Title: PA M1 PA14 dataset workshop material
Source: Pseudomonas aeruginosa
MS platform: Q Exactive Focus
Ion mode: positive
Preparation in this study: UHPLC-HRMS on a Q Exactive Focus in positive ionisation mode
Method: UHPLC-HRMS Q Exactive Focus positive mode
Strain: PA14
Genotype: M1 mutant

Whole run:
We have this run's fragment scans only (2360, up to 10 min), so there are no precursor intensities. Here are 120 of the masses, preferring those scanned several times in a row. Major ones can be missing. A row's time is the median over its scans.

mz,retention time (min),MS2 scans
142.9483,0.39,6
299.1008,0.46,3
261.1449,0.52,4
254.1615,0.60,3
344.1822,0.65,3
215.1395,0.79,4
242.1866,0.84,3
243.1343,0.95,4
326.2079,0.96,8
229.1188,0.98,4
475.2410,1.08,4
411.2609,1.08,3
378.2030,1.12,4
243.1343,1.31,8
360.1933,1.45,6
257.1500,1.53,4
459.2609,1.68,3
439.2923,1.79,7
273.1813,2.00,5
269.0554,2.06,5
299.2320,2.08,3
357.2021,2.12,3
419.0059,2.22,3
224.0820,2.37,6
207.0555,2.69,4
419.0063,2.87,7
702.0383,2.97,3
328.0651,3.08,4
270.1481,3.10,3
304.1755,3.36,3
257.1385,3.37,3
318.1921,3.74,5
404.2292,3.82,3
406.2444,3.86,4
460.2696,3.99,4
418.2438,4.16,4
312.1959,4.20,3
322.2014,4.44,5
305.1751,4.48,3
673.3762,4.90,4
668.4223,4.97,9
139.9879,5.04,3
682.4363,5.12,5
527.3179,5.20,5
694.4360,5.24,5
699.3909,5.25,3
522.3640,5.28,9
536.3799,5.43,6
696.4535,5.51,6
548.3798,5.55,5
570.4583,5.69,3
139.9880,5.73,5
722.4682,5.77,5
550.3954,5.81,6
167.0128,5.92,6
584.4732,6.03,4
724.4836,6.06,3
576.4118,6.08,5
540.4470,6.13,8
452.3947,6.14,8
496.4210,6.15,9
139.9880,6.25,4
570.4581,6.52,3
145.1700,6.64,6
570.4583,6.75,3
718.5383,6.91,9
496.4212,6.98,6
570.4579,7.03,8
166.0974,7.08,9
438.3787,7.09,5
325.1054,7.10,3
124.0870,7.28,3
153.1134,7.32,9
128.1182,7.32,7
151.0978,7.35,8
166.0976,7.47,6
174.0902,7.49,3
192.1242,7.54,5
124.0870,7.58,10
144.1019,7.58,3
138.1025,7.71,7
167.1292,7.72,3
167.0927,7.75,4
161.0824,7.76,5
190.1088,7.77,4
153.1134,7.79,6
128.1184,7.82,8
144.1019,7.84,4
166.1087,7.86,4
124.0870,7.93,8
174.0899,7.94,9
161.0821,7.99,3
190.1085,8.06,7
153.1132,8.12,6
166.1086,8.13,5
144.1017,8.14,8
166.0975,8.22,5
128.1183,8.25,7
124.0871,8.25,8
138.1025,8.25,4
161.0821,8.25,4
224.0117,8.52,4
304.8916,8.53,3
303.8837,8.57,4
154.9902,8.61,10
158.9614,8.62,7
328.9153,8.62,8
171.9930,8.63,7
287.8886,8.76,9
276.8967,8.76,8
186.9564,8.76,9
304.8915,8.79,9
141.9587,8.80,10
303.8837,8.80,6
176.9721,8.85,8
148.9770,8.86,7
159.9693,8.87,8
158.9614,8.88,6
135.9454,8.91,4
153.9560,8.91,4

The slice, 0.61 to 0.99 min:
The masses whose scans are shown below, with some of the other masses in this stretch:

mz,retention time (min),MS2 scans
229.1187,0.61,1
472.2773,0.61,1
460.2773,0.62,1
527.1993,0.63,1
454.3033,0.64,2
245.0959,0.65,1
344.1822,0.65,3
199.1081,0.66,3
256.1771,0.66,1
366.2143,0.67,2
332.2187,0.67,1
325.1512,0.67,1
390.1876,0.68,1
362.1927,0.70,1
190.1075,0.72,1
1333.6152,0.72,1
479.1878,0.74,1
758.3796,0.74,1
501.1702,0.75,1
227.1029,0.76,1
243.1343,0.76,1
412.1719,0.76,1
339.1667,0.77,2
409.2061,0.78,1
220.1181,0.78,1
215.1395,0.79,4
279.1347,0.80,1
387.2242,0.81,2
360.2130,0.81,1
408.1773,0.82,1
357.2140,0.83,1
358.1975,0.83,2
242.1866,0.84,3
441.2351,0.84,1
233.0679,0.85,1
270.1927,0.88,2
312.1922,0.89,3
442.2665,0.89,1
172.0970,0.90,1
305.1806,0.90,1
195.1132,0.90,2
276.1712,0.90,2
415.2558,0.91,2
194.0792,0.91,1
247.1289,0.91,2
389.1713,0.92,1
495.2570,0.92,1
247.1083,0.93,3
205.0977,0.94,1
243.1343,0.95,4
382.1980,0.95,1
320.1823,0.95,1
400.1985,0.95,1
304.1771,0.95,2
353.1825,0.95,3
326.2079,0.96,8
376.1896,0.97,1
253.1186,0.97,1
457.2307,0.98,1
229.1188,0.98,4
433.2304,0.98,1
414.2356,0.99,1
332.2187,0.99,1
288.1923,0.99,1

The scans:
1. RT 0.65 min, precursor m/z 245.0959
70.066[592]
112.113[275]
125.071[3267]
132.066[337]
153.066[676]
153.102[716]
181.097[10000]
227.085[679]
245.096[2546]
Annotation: Tentatively Cyclo(L-Pro-OMet), C[S+]([O-])CCC1NC(=O)C2CCCN2C1=O or a related isomer (C10H16N2O3S, [M+H]+). Estimated probability 0.65. Likely class: Carboxylic acids and derivatives.
Assigned peaks: 70.066 C4H8N+; 125.071 C6H9N2O+; 153.066 C7H9N2O2+ (loss of C3H8OS); 153.102 C8H13N2O+ (loss of C2H4O2S); 181.097 C9H13N2O2+ (loss of CH4OS); 227.085 C10H15N2O2S+ (loss of H2O); 245.096 C10H17N2O3S+ (precursor)

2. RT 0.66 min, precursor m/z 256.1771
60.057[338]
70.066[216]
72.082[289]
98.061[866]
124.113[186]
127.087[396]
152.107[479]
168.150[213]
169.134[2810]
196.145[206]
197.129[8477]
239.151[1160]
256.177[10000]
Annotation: C11H22N5O2+; most likely C11H21N5O2 as [M+H]+. No structure assigned. Estimated probability 0.97. Likely class: Carboxylic acids and derivatives.
Structure candidates for C11H21N5O2 [M+H]+, most likely first: CC(C)C1NC(=O)C(CCCNC(=N)N)NC1=O (in silico), p=18%; none of these, p=82%
Assigned peaks: 98.061 C5H8NO+; 127.087 C6H11N2O+; 152.107 C9H14NO+; 169.134 C9H17N2O+ (loss of C2H5N3O); 197.129 C10H17N2O2+ (loss of CH5N3); 239.151 C11H19N4O2+ (loss of NH3); 256.177 C11H22N5O2+ (precursor)

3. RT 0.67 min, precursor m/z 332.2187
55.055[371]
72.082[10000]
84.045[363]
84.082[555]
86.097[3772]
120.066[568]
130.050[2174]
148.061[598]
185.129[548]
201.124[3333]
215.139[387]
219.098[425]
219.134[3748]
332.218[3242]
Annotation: C15H30N3O5+; most likely C15H29N3O5 as [M+H]+. No structure assigned. Estimated probability 0.99. Likely class: Polypeptides.
Structure candidates for C15H29N3O5 [M+H]+, most likely first: Ile-Val-Thr, CCC(C)C(N)C(=O)NC(C(=O)NC(C(=O)O)C(C)O)C(C)C, p=29%; Val-Ile-Thr, CCC(C)C(NC(=O)C(N)C(C)C)C(=O)NC(C(=O)O)C(C)O, p=4%; Ile-Thr-Val, CCC(C)C(N)C(=O)NC(C(=O)NC(C(=O)O)C(C)C)C(C)O, p=3%; none of these, p=64%
Assigned peaks: 72.082 C4H10N+; 84.082 C5H10N+; 86.097 C5H12N+; 120.066 C4H10NO3+; 130.050 C5H8NO3+; 148.061 C5H10NO4+; 185.129 C9H17N2O2+; 201.124 C9H17N2O3+; 219.098 C8H15N2O5+; 219.134 C9H19N2O4+; 332.218 C15H30N3O5+ (precursor)

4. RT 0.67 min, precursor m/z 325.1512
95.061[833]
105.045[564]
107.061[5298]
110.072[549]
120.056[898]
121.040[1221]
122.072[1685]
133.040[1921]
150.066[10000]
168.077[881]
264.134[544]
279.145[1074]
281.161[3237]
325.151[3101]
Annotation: C14H21N4O5+; most likely C14H20N4O5 as [M+H]+. No structure assigned. Estimated probability 0.94. Likely class: Carboxylic acids and derivatives.
Structure candidates for C14H20N4O5 [M+H]+, most likely first: CCC(C)C(NC(=O)C1Cc2nc[nH]c2C(C(=O)O)N1)C(=O)O (in silico), p=12%; none of these, p=88%
Assigned peaks: 95.061 C5H7N2+; 105.045 C6H5N2+; 107.061 C6H7N2+; 110.072 C5H8N3+; 120.056 C6H6N3+; 121.040 C6H5N2O+; 122.072 C6H8N3+; 133.040 C7H5N2O+; 150.066 C7H8N3O+; 168.077 C7H10N3O2+; 264.134 C13H18N3O3+ (loss of CH3NO2); 279.145 C13H19N4O3+ (loss of CH2O2); 281.161 C13H21N4O3+ (loss of CO2); 325.151 C14H21N4O5+ (precursor)

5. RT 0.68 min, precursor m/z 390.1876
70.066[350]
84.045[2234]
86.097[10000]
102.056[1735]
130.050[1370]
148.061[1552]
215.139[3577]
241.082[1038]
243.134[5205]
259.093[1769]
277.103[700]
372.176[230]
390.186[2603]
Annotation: Tentatively Leu-Glu-Glu, CC(C)CC(N)C(=O)NC(CCC(=O)O)C(=O)NC(CCC(=O)O)C(=O)O or a related isomer (C16H27N3O8, [M+H]+). Estimated probability 0.52. Likely class: Polypeptides.
Structure candidates for C16H27N3O8 [M+H]+, most likely first: Leu-Glu-Glu, CC(C)CC(N)C(=O)NC(CCC(=O)O)C(=O)NC(CCC(=O)O)C(=O)O, p=40%; Ile-Glu-Glu, CCC(C)C(N)C(=O)NC(CCC(=O)O)C(=O)NC(CCC(=O)O)C(=O)O, p=6%; none of these, p=54%
Assigned peaks: 84.045 C4H6NO+; 86.097 C5H12N+; 102.056 C4H8NO2+; 130.050 C5H8NO3+; 148.061 C5H10NO4+; 215.139 C10H19N2O3+; 241.082 C10H13N2O5+; 243.134 C11H19N2O4+; 259.093 C10H15N2O6+; 277.103 C10H17N2O7+; 390.186 C16H28N3O8+ (precursor)

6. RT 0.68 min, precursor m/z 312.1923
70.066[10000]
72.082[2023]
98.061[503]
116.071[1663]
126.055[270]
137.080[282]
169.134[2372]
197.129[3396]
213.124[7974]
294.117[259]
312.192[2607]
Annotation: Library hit: Val-pro-pro; C15H25N3O4; [M+H]+; CC(C)C(N)C(=O)N1CCCC1C(=O)N1CCCC1C(=O)O. (Polypeptides).
Assigned peaks: 70.066 C4H8N+ pyrrolinium (proline/pyrrolidine immonium); 72.082 C4H10N+ valine immonium; 116.071 C5H10NO2+; 169.134 C9H17N2O+; 197.129 C10H17N2O2+; 213.124 C10H17N2O3+ (loss of C5H9NO); 312.192 C15H26N3O4+ (precursor)

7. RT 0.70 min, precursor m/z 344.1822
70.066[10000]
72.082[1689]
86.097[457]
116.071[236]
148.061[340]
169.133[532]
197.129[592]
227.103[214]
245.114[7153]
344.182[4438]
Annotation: Tentatively Val-Pro-Glu, CC(C)C(N)C(=O)N1CCCC1C(=O)NC(CCC(=O)O)C(=O)O or a related isomer (C15H25N3O6, [M+H]+). Estimated probability 0.53. Likely class: Polypeptides.
Assigned peaks: 70.066 C4H8N+; 72.082 C4H10N+; 86.097 C5H12N+; 169.133 C9H17N2O+; 197.129 C10H17N2O2+; 245.114 C10H17N2O5+ (loss of C5H9NO); 344.182 C15H26N3O6+ (precursor)

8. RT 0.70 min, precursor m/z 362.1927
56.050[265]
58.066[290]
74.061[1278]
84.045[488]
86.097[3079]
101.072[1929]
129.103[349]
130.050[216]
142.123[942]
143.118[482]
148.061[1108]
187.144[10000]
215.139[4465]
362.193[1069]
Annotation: C15H28N3O7+; most likely C15H27N3O7 as [M+H]+. No structure assigned. Estimated probability 0.99.
Assigned peaks: 74.061 C3H8NO+; 84.045 C4H6NO+; 86.097 C5H12N+; 101.072 C4H9N2O+; 142.123 C8H16NO+; 143.118 C7H15N2O+; 148.061 C5H10NO4+; 187.144 C9H19N2O2+; 215.139 C10H19N2O3+; 362.193 C15H28N3O7+ (precursor)

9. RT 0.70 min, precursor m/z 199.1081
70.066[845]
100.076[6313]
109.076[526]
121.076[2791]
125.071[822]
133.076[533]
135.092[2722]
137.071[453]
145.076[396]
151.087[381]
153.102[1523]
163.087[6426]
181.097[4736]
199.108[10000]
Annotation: C9H15N2O3+; most likely C9H14N2O3 as [M+H]+. No structure assigned. Estimated probability 0.97. Likely class: Diazines.
Structure candidates for C9H14N2O3 [M+H]+, most likely first: 2-Methyl-3-(2',3',4'-trihydroxybutyl)pyrazine, Cc1nccnc1CC(O)C(O)CO, p=26%; 4-(6-methylpyrazin-2-yl)butane-1,2,3-triol, Cc1cncc(CC(O)C(O)CO)n1, p=22%; none of these, p=52%
Assigned peaks: 70.066 C4H8N+; 100.076 C5H10NO+ (loss of C4H5NO2); 109.076 C6H9N2+ (loss of C3H6O3); 121.076 C7H9N2+ (loss of C2H6O3); 125.071 C6H9N2O+ (loss of C3H6O2); 133.076 C8H9N2+; 135.092 C8H11N2+ (loss of CH2O2 + H2O); 137.071 C7H9N2O+ (loss of C2H6O2); 145.076 C9H9N2+ (loss of 3 H2O); 151.087 C8H11N2O+ (loss of CH4O2); 153.102 C8H13N2O+ (loss of CH2O2); 163.087 C9H11N2O+ (loss of 2 H2O); 181.097 C9H13N2O2+ (loss of H2O); 199.108 C9H15N2O3+ (precursor)

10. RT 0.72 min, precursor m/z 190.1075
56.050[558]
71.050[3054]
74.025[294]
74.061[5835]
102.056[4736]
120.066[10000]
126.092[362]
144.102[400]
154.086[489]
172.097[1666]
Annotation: The ion is C8H16NO4+. Estimated probability 1.00. Likely class: Carboxylic acids and derivatives.
Assigned peaks: 56.050 C3H6N+; 71.050 C4H7O+; 74.061 C3H8NO+; 102.056 C4H8NO2+ (loss of C4H8O2); 120.066 C4H10NO3+ (loss of C4H6O); 144.102 C7H14NO2+ (loss of CH2O2); 154.086 C8H12NO2+ (loss of 2 H2O); 172.097 C8H14NO3+ (loss of H2O)

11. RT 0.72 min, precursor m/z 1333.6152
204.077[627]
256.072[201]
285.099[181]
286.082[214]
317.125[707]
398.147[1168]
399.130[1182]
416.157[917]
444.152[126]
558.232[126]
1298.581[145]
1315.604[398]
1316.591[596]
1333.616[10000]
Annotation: Losses from the precursor: NH3 to 1316.591, H2O to 1315.604, H2O + NH3 to 1298.581. No confident formula. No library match.

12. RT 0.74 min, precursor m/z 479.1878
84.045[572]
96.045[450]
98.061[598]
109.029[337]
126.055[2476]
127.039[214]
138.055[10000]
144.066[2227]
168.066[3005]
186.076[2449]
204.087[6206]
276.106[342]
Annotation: [M+H-H2O]+ of C19H32N2O13; probably (NAG)(NAM)-None, CC(=O)NC1C(OC2C(CO)OC(O)C(NC(C)=O)C2OC(C)C(=O)O)OC(CO)C(O)C1O or a near isomer. Estimated probability 0.82. Likely class: Organooxygen compounds.
Structure candidates, most likely first: (NAG)(NAM)-None, CC(=O)NC1C(OC2C(CO)OC(O)C(NC(C)=O)C2OC(C)C(=O)O)OC(CO)C(O)C1O as [M+H-H2O]+, p=48%; (NAG)(anNAM)-None, CC(=O)NC1C(OC2C3COC(O3)C(NC(C)=O)C2OC(C)C(=O)O)OC(CO)C(O)C1O as [M+H]+, p=7%; beta-MurNAc-(1->4)-GlcpNAc, CC(=O)NC1C(O)OC(CO)C(OC2OC(CO)C(O)C(OC(C)C(=O)O)C2NC(C)=O)C1O as [M+H-H2O]+, p=7%; CC(=O)NC1C(OC(=O)C(C)OC2C(O)C(CO)OC(O)C2NC(C)=O)OC(CO)C(O)C1O as [M+H-H2O]+, p=3%; none of these, p=35%
Assigned peaks: 84.045 C4H6NO+; 96.045 C5H6NO+; 98.061 C5H8NO+; 126.055 C6H8NO2+; 138.055 C7H8NO2+; 144.066 C6H10NO3+; 168.066 C8H10NO3+; 186.076 C8H12NO4+; 204.087 C8H14NO5+

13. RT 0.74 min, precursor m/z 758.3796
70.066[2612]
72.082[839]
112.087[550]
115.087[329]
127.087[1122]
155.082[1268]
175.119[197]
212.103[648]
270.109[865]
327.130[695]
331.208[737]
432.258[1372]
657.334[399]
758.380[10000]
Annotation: Ion formula probably C30H52N11O12+. Estimated probability 0.76.
Assigned peaks: 70.066 C4H8N+; 72.082 C4H10N+; 112.087 C5H10N3+; 115.087 C5H11N2O+; 127.087 C6H11N2O+; 155.082 C7H11N2O2+; 175.119 C6H15N4O2+; 270.109 C11H16N3O5+; 331.208 C11H25N9O3+•; 657.334 C26H45N10O10+; 758.380 C30H52N11O12+ (precursor)

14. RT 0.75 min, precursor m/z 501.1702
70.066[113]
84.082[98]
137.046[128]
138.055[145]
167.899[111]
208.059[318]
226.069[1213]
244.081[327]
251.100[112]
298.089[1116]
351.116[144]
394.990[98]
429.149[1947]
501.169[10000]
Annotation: Likely (NAG)(anNAM)-None, CC(=O)NC1C(OC2C3COC(O3)C(NC(C)=O)C2OC(C)C(=O)O)OC(CO)C(O)C1O (C19H30N2O12, [M+Na]+). Estimated probability 0.76.
Structure candidates for C19H30N2O12 [M+Na]+, most likely first: (NAG)(anNAM)-None, CC(=O)NC1C(OC2C3COC(O3)C(NC(C)=O)C2OC(C)C(=O)O)OC(CO)C(O)C1O, p=76%; none of these, p=24%
Assigned peaks: 70.066 C4H8N+; 84.082 C5H10N+; 137.046 C4H9O5+; 138.055 C7H8NO2+; 208.059 C8H11NNaO4+; 226.069 C8H13NNaO5+; 244.081 C8H15NNaO6+; 251.100 C10H16N2NaO4+; 429.149 C16H26N2NaO10+ (loss of C3H4O2); 501.169 C19H30N2NaO12+ (precursor)

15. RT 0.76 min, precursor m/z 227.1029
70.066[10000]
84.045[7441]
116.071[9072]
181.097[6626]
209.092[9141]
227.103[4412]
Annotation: Putatively PyroGlu-Pro (C10H14N2O4, [M+H]+): O=C1CCC(C(=O)N2CCCC2C(=O)O)N1. Class: Carboxylic acids and derivatives.
Assigned peaks: 70.066 C4H8N+ pyrrolinium (proline/pyrrolidine immonium); 84.045 C4H6NO+; 116.071 C5H10NO2+; 181.097 C9H13N2O2+ (loss of CH2O2); 209.092 C10H13N2O3+ (loss of H2O); 227.103 C10H15N2O4+ (precursor)

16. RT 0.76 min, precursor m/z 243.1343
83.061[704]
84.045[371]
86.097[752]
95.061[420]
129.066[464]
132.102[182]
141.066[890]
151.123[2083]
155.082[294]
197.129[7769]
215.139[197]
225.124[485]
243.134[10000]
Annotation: C11H19N2O4+; most likely C11H18N2O4 as [M+H]+. No structure assigned. Estimated probability 0.95.
Assigned peaks: 83.061 C4H7N2+; 84.045 C4H6NO+; 86.097 C5H12N+; 95.061 C5H7N2+; 129.066 C5H9N2O2+; 141.066 C6H9N2O2+; 151.123 C9H15N2+ (loss of C2H4O4); 197.129 C10H17N2O2+ (loss of CH2O2); 225.124 C11H17N2O3+ (loss of H2O); 243.134 C11H19N2O4+ (precursor)

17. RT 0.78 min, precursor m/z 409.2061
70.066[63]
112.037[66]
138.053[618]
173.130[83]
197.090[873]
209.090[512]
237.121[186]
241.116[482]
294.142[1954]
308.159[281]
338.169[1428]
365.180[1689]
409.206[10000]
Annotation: C17H30N4NaO6+; most likely C17H30N4O6 as [M+Na]+. No structure assigned. Estimated probability 0.90.
Structure candidates for C17H30N4O6 [M+Na]+, most likely first: CC(NC(=O)C1CCCN1C(=O)C(NC(=O)C(N)C(C)O)C(C)C)C(=O)O (in silico), p=19%; CC(C)C(NC(=O)C(N)C(C)O)C(=O)N1CCCC1C(=O)N(C)CC(=O)O, p=8%; none of these, p=73%
Assigned peaks: 138.053 C5H9NNaO2+; 173.130 C8H17N2O2+; 197.090 C7H14N2NaO3+; 209.090 C8H14N2NaO3+; 237.121 C10H18N2NaO3+; 241.116 C9H18N2NaO4+; 294.142 C12H21N3NaO4+; 308.159 C13H23N3NaO4+; 338.169 C14H25N3NaO5+ (loss of C3H5NO); 365.180 C15H26N4NaO5+ (loss of C2H4O); 409.206 C17H30N4NaO6+ (precursor)

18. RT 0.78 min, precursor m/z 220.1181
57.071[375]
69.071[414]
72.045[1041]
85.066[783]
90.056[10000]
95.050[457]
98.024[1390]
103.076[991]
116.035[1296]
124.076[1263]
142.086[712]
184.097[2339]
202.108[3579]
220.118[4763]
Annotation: [M+H]+ of pantothenic acid (C9H17NO5); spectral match. CC(C)(CO)C(O)C(=O)NCCC(=O)O. Class: Organooxygen compounds.
Assigned peaks: 57.071 C4H9+; 69.071 C5H9+; 72.045 C3H6NO+; 85.066 C5H9O+; 90.056 C3H8NO2+; 95.050 C6H7O+; 98.024 C4H4NO2+; 103.076 C5H11O2+; 116.035 C4H6NO3+; 124.076 C7H10NO+; 142.086 C7H12NO2+ (loss of C2H6O3); 184.097 C9H14NO3+ (loss of 2 H2O); 202.108 C9H16NO4+ (loss of H2O); 220.118 C9H18NO5+ (precursor)

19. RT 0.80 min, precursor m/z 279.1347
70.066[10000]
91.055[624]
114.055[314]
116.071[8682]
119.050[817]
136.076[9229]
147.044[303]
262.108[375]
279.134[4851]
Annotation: Putatively tyrosyl-proline (C14H18N2O4, [M+H]+): NC(Cc1ccc(O)cc1)C(=O)N1CCCC1C(=O)O. Belongs to Organic acids and derivatives > Carboxylic acids and derivatives.
Assigned peaks: 70.066 C4H8N+ pyrrolinium (proline/pyrrolidine immonium); 91.055 C7H7+ benzyl/tropylium; 114.055 C5H8NO2+; 116.071 C5H10NO2+; 119.050 C8H7O+; 136.076 C8H10NO+ tyrosine immonium; 147.044 C9H7O2+; 262.108 C14H16NO4+ (loss of NH3); 279.134 C14H19N2O4+ (precursor)

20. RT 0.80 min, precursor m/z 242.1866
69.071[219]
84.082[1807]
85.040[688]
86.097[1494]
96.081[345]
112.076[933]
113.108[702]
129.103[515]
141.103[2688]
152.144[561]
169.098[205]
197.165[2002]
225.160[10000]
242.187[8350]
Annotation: C12H24N3O2+; most likely C12H23N3O2 as [M+H]+. No structure assigned. Estimated probability 0.74.
Structure candidates for C12H23N3O2 [M+H]+, most likely first: 3-(4-aminobutyl)-6-(2-methylpropyl)piperazine-2,5-dione, CC(C)CC1NC(=O)C(CCCCN)NC1=O, p=40%; 3-(4-aminobutyl)-6-[(2S)-butan-2-yl]piperazine-2,5-dione, CCC(C)C1NC(=O)C(CCCCN)NC1=O (in silico), p=10%; none of these, p=50%
Assigned peaks: 84.082 C5H10N+; 85.040 C3H5N2O+; 86.097 C5H12N+; 112.076 C6H10NO+; 113.108 C6H13N2+; 129.103 C6H13N2O+; 141.103 C7H13N2O+; 152.144 C10H18N+ (loss of C2H6N2O2); 197.165 C11H21N2O+ (loss of CH3NO); 225.160 C12H21N2O2+ (loss of NH3); 242.187 C12H24N3O2+ (precursor)

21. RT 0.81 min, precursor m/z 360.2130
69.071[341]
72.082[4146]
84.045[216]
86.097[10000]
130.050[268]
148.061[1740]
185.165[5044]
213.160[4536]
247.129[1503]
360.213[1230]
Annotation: C16H30N3O6+; most likely C16H29N3O6 as [M+H]+. No structure assigned. Estimated probability 0.99. Likely class: Polypeptides.
Structure candidates for C16H29N3O6 [M+H]+, most likely first: Ile-Val-Glu, CCC(C)C(N)C(=O)NC(C(=O)NC(CCC(=O)O)C(=O)O)C(C)C, p=48%; Leu-Val-Glu, CC(C)CC(N)C(=O)NC(C(=O)NC(CCC(=O)O)C(=O)O)C(C)C, p=6%; Val-Ile-Glu, CCC(C)C(NC(=O)C(N)C(C)C)C(=O)NC(CCC(=O)O)C(=O)O, p=4%; none of these, p=42%
Assigned peaks: 72.082 C4H10N+; 86.097 C5H12N+; 148.061 C5H10NO4+; 185.165 C10H21N2O+; 213.160 C11H21N2O2+; 247.129 C10H19N2O5+; 360.213 C16H30N3O6+ (precursor)

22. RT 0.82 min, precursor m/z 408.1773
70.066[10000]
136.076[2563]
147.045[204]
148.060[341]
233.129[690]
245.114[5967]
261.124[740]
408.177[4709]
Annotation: [M+H]+ of C19H25N3O7; probably Tyr-Pro-Glu, NC(Cc1ccc(O)cc1)C(=O)N1CCCC1C(=O)NC(CCC(=O)O)C(=O)O or a near isomer. Estimated probability 0.77. Likely class: Polypeptides.
Assigned peaks: 70.066 C4H8N+; 136.076 C8H10NO+; 233.129 C13H17N2O2+; 245.114 C10H17N2O5+; 261.124 C14H17N2O3+; 408.177 C19H26N3O7+ (precursor)

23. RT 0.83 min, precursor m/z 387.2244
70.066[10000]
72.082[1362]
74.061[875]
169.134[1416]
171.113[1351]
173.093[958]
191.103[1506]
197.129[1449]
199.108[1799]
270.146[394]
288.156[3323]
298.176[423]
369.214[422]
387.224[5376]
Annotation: Comes out with scan 17, and the two masses fit one molecule, C17H30N4O6, as [M+Na]+ there and [M+H]+ here. So this ion is probably C17H31N4O6+.
Structure candidates for C17H30N4O6 [M+H]+, most likely first: CC(NC(=O)C(NC(=O)C1CCCN1C(=O)C(N)C(C)C)C(C)O)C(=O)O (in silico), p=18%; none of these, p=82%
Assigned peaks: 70.066 C4H8N+; 72.082 C4H10N+; 74.061 C3H8NO+; 169.134 C9H17N2O+; 171.113 C8H15N2O2+; 173.093 C7H13N2O3+; 191.103 C7H15N2O4+; 197.129 C10H17N2O2+; 199.108 C9H15N2O3+; 288.156 C12H22N3O5+ (loss of C5H9NO); 298.176 C14H24N3O4+ (loss of C3H7NO2); 369.214 C17H29N4O5+ (loss of H2O); 387.224 C17H31N4O6+ (precursor)

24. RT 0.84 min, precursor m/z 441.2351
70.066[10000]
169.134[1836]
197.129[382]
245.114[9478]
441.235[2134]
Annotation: C20H33N4O7+; most likely C20H32N4O7 as [M+H]+. No structure assigned. Estimated probability 0.99. Likely class: Polypeptides.
Structure candidates for C20H32N4O7 [M+H]+, most likely first: CC(C)C(NC(=O)C1CCCN1)C(=O)N1CCCC1C(=O)NC(CCC(=O)O)C(=O)O (in silico), p=16%; CC(C)C(N)C(=O)N1CCCC1C(=O)N1CCCC1C(=O)NC(CCC(=O)O)C(=O)O (in silico), p=3%; none of these, p=81%
Assigned peaks: 70.066 C4H8N+; 169.134 C9H17N2O+; 245.114 C10H17N2O5+; 441.235 C20H33N4O7+ (precursor)

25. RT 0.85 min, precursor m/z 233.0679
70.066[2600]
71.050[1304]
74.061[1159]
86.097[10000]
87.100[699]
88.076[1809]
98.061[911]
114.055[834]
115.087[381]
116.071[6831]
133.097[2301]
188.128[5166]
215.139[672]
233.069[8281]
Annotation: By mass alone: 133.097 C5H13N2O2+, 116.071 C5H10NO2+, 114.055 C5H8NO2+, 98.061 C5H8NO+, 88.076 C4H10NO+, 86.097 C5H12N+. No confident formula. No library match.

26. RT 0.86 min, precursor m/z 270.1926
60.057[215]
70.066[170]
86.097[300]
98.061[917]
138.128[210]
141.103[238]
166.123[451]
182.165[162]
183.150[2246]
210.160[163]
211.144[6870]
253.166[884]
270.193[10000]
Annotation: C12H24N5O2+; most likely C12H23N5O2 as [M+H]+. No structure assigned. Estimated probability 0.99.
Structure candidates for C12H23N5O2 [M+H]+, most likely first: cyclo(L-Leu-Arg), CC(C)CC1NC(=O)C(CCCNC(=N)N)NC1=O, p=44%; CCC(C)C1NC(=O)C(CCCNC(=N)N)NC1=O (in silico), p=7%; none of these, p=49%
Assigned peaks: 86.097 C5H12N+; 98.061 C5H8NO+; 166.123 C10H16NO+; 183.150 C10H19N2O+ (loss of C2H5N3O); 211.144 C11H19N2O2+ (loss of CH5N3); 253.166 C12H21N4O2+ (loss of NH3); 270.193 C12H24N5O2+ (precursor)

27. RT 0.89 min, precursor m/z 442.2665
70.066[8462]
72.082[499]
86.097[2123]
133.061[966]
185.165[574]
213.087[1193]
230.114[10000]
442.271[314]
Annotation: C20H36N5O6+; most likely C20H35N5O6 as [M+H]+. No structure assigned. Estimated probability 1.00.
Structure candidates for C20H35N5O6 [M+H]+, most likely first: CC(C)CC(N)C(=O)NC(C(=O)N1CCCC1C(=O)NC(CC(N)=O)C(=O)O)C(C)C (in silico), p=7%; CCC(C)C(N)C(=O)NC(C(=O)N1CCCC1C(=O)NC(CC(N)=O)C(=O)O)C(C)C (in silico), p=4%; none of these, p=89%
Assigned peaks: 70.066 C4H8N+; 72.082 C4H10N+; 86.097 C5H12N+; 133.061 C4H9N2O3+; 185.165 C10H21N2O+; 213.087 C9H13N2O4+; 230.114 C9H16N3O4+; 442.271 C20H36N5O6+ (precursor)

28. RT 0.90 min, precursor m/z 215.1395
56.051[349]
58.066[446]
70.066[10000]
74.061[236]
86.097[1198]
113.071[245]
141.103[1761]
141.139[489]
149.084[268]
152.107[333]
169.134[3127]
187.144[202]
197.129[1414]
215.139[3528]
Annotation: C10H19N2O3+; most likely C10H18N2O3 as [M+H]+. No structure assigned. Estimated probability 0.84.
Assigned peaks: 58.066 C3H8N+; 70.066 C4H8N+; 86.097 C5H12N+; 141.103 C7H13N2O+ (loss of C3H6O2); 141.139 C8H17N2+ (loss of C2H2O3); 169.134 C9H17N2O+ (loss of CH2O2); 197.129 C10H17N2O2+ (loss of H2O); 215.139 C10H19N2O3+ (precursor)

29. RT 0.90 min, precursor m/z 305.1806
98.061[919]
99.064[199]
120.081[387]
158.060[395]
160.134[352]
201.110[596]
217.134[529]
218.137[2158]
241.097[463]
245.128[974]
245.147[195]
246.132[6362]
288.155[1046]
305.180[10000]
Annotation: The ion is C15H22N5O2+. What was isolated is the M+1 isotope of that ion.

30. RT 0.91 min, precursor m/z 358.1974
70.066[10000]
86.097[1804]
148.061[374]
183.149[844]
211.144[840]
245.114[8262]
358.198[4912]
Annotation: Tentatively Ile-Pro-Glu, CCC(C)C(N)C(=O)N1CCCC1C(=O)NC(CCC(=O)O)C(=O)O or a related isomer (C16H27N3O6, [M+H]+). Estimated probability 0.53.
Structure candidates for C16H27N3O6 [M+H]+, most likely first: Ile-Pro-Glu, CCC(C)C(N)C(=O)N1CCCC1C(=O)NC(CCC(=O)O)C(=O)O, p=13%; Leu-Pro-Glu, CC(C)CC(N)C(=O)N1CCCC1C(=O)NC(CCC(=O)O)C(=O)O, p=10%; none of these, p=77%
Assigned peaks: 70.066 C4H8N+; 86.097 C5H12N+; 183.149 C10H19N2O+; 211.144 C11H19N2O2+; 245.114 C10H17N2O5+; 358.198 C16H28N3O6+ (precursor)

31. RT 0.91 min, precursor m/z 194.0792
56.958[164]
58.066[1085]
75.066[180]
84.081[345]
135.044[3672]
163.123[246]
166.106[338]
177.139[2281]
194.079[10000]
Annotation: C8H13NNaO3+; most likely C8H13NO3 as [M+Na]+. No structure assigned. Estimated probability 0.88. Likely class: Carboxylic acids and derivatives. This ion alone may not settle the call.
Assigned peaks: 58.066 C3H8N+; 84.081 C5H10N+; 135.044 C8H7O2+; 194.079 C8H13NNaO3+ (precursor)

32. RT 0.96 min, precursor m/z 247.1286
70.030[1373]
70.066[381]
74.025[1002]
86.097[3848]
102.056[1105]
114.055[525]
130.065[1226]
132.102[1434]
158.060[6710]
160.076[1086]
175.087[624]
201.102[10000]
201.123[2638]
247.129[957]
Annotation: C10H19N2O5+; most likely C10H18N2O5 as [M+H]+. No structure assigned. Estimated probability 0.99.
Assigned peaks: 70.030 C3H4NO+; 74.025 C2H4NO2+; 86.097 C5H12N+; 102.056 C4H8NO2+; 114.055 C5H8NO2+; 130.065 C9H8N+; 132.102 C6H14NO2+; 158.060 C10H8NO+; 175.087 C10H11N2O+; 201.123 C9H17N2O3+ (loss of CH2O2); 247.129 C10H19N2O5+ (precursor)

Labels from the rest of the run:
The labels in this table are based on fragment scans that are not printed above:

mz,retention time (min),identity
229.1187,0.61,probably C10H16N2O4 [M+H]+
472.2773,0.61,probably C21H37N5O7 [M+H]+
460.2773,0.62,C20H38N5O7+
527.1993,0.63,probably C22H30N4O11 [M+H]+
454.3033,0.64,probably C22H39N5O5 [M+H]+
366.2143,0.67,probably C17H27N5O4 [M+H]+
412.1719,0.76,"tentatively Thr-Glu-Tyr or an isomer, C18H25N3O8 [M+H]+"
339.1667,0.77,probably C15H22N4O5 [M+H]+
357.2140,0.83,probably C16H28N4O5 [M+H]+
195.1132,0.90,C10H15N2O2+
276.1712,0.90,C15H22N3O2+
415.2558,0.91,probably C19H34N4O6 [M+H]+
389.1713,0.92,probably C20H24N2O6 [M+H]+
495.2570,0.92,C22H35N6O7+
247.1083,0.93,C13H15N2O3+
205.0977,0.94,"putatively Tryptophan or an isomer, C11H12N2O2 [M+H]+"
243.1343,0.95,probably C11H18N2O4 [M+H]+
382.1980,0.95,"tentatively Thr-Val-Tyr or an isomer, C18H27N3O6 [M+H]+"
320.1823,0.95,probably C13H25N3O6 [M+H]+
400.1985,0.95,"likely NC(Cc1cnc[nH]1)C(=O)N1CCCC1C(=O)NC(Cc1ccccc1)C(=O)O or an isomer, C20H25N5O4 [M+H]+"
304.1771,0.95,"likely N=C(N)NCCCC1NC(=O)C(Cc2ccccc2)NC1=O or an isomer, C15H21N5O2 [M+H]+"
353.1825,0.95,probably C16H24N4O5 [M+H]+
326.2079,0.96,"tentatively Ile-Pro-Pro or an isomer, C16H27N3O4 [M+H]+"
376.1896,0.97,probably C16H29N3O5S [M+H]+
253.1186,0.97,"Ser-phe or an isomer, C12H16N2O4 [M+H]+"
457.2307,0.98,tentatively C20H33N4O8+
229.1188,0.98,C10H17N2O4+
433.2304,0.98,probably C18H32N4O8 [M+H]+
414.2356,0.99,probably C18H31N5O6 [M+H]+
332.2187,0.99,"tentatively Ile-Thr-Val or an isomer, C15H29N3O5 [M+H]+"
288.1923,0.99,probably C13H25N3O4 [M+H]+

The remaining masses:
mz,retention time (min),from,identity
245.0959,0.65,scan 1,"tentatively Cyclo(L-Pro-OMet) or an isomer, C10H16N2O3S [M+H]+"
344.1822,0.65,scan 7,"tentatively Val-Pro-Glu or an isomer, C15H25N3O6 [M+H]+"
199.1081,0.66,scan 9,probably C9H14N2O3 [M+H]+
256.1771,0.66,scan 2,probably C11H21N5O2 [M+H]+
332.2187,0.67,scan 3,probably C15H29N3O5 [M+H]+
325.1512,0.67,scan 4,probably C14H20N4O5 [M+H]+
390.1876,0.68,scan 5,"tentatively Leu-Glu-Glu or an isomer, C16H27N3O8 [M+H]+"
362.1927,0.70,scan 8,probably C15H27N3O7 [M+H]+
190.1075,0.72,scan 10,C8H16NO4+
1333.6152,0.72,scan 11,unknown
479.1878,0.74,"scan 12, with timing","likely (NAG)(NAM)-None or an isomer, C19H32N2O13 [M+H-H2O]+, though it may just be [M+H]+ of the molecule that gives 501.1702 (likely (NAG)(anNAM)-None)"
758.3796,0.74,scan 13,tentatively C30H52N11O12+
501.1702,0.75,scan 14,"likely (NAG)(anNAM)-None, C19H30N2O12 [M+Na]+"
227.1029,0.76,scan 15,"putatively PyroGlu-Pro, C10H14N2O4 [M+H]+"
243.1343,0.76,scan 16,probably C11H18N2O4 [M+H]+
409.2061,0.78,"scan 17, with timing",probably [M+Na]+ of the molecule that gives 387.2242 (C17H30N4O6)
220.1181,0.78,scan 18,"putatively pantothenic acid, C9H17NO5 [M+H]+"
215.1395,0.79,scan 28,probably C10H18N2O3 [M+H]+
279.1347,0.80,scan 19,"putatively tyrosyl-proline, C14H18N2O4 [M+H]+"
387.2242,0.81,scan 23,probably C17H30N4O6 [M+H]+
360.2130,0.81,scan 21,probably C16H29N3O6 [M+H]+
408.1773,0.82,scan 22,"likely Tyr-Pro-Glu or an isomer, C19H25N3O7 [M+H]+"
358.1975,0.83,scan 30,"tentatively Ile-Pro-Glu or an isomer, C16H27N3O6 [M+H]+"
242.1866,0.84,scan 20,probably C12H23N3O2 [M+H]+
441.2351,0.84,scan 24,probably C20H32N4O7 [M+H]+
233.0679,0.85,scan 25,unknown
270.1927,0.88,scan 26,probably C12H23N5O2 [M+H]+
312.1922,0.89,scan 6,"putatively Val-pro-pro, C15H25N3O4 [M+H]+"
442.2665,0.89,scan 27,probably C20H35N5O6 [M+H]+
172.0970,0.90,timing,probably [M+H]+ of the molecule that gives 194.0792 (C8H13NO3)
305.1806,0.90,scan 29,perhaps an isotope peak of C15H22N5O2+
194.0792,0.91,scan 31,probably C8H13NO3 [M+Na]+
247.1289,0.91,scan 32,probably C10H18N2O5 [M+H]+

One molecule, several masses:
- At 0.81 min, 2 masses probably come from one molecule, C17H30N4O6: 387.2242 [M+H]+ and 409.2061 [M+Na]+.
- At 0.91 min, 2 masses probably come from one molecule, C8H13NO3: 194.0792 [M+Na]+ and 172.0970 [M+H]+.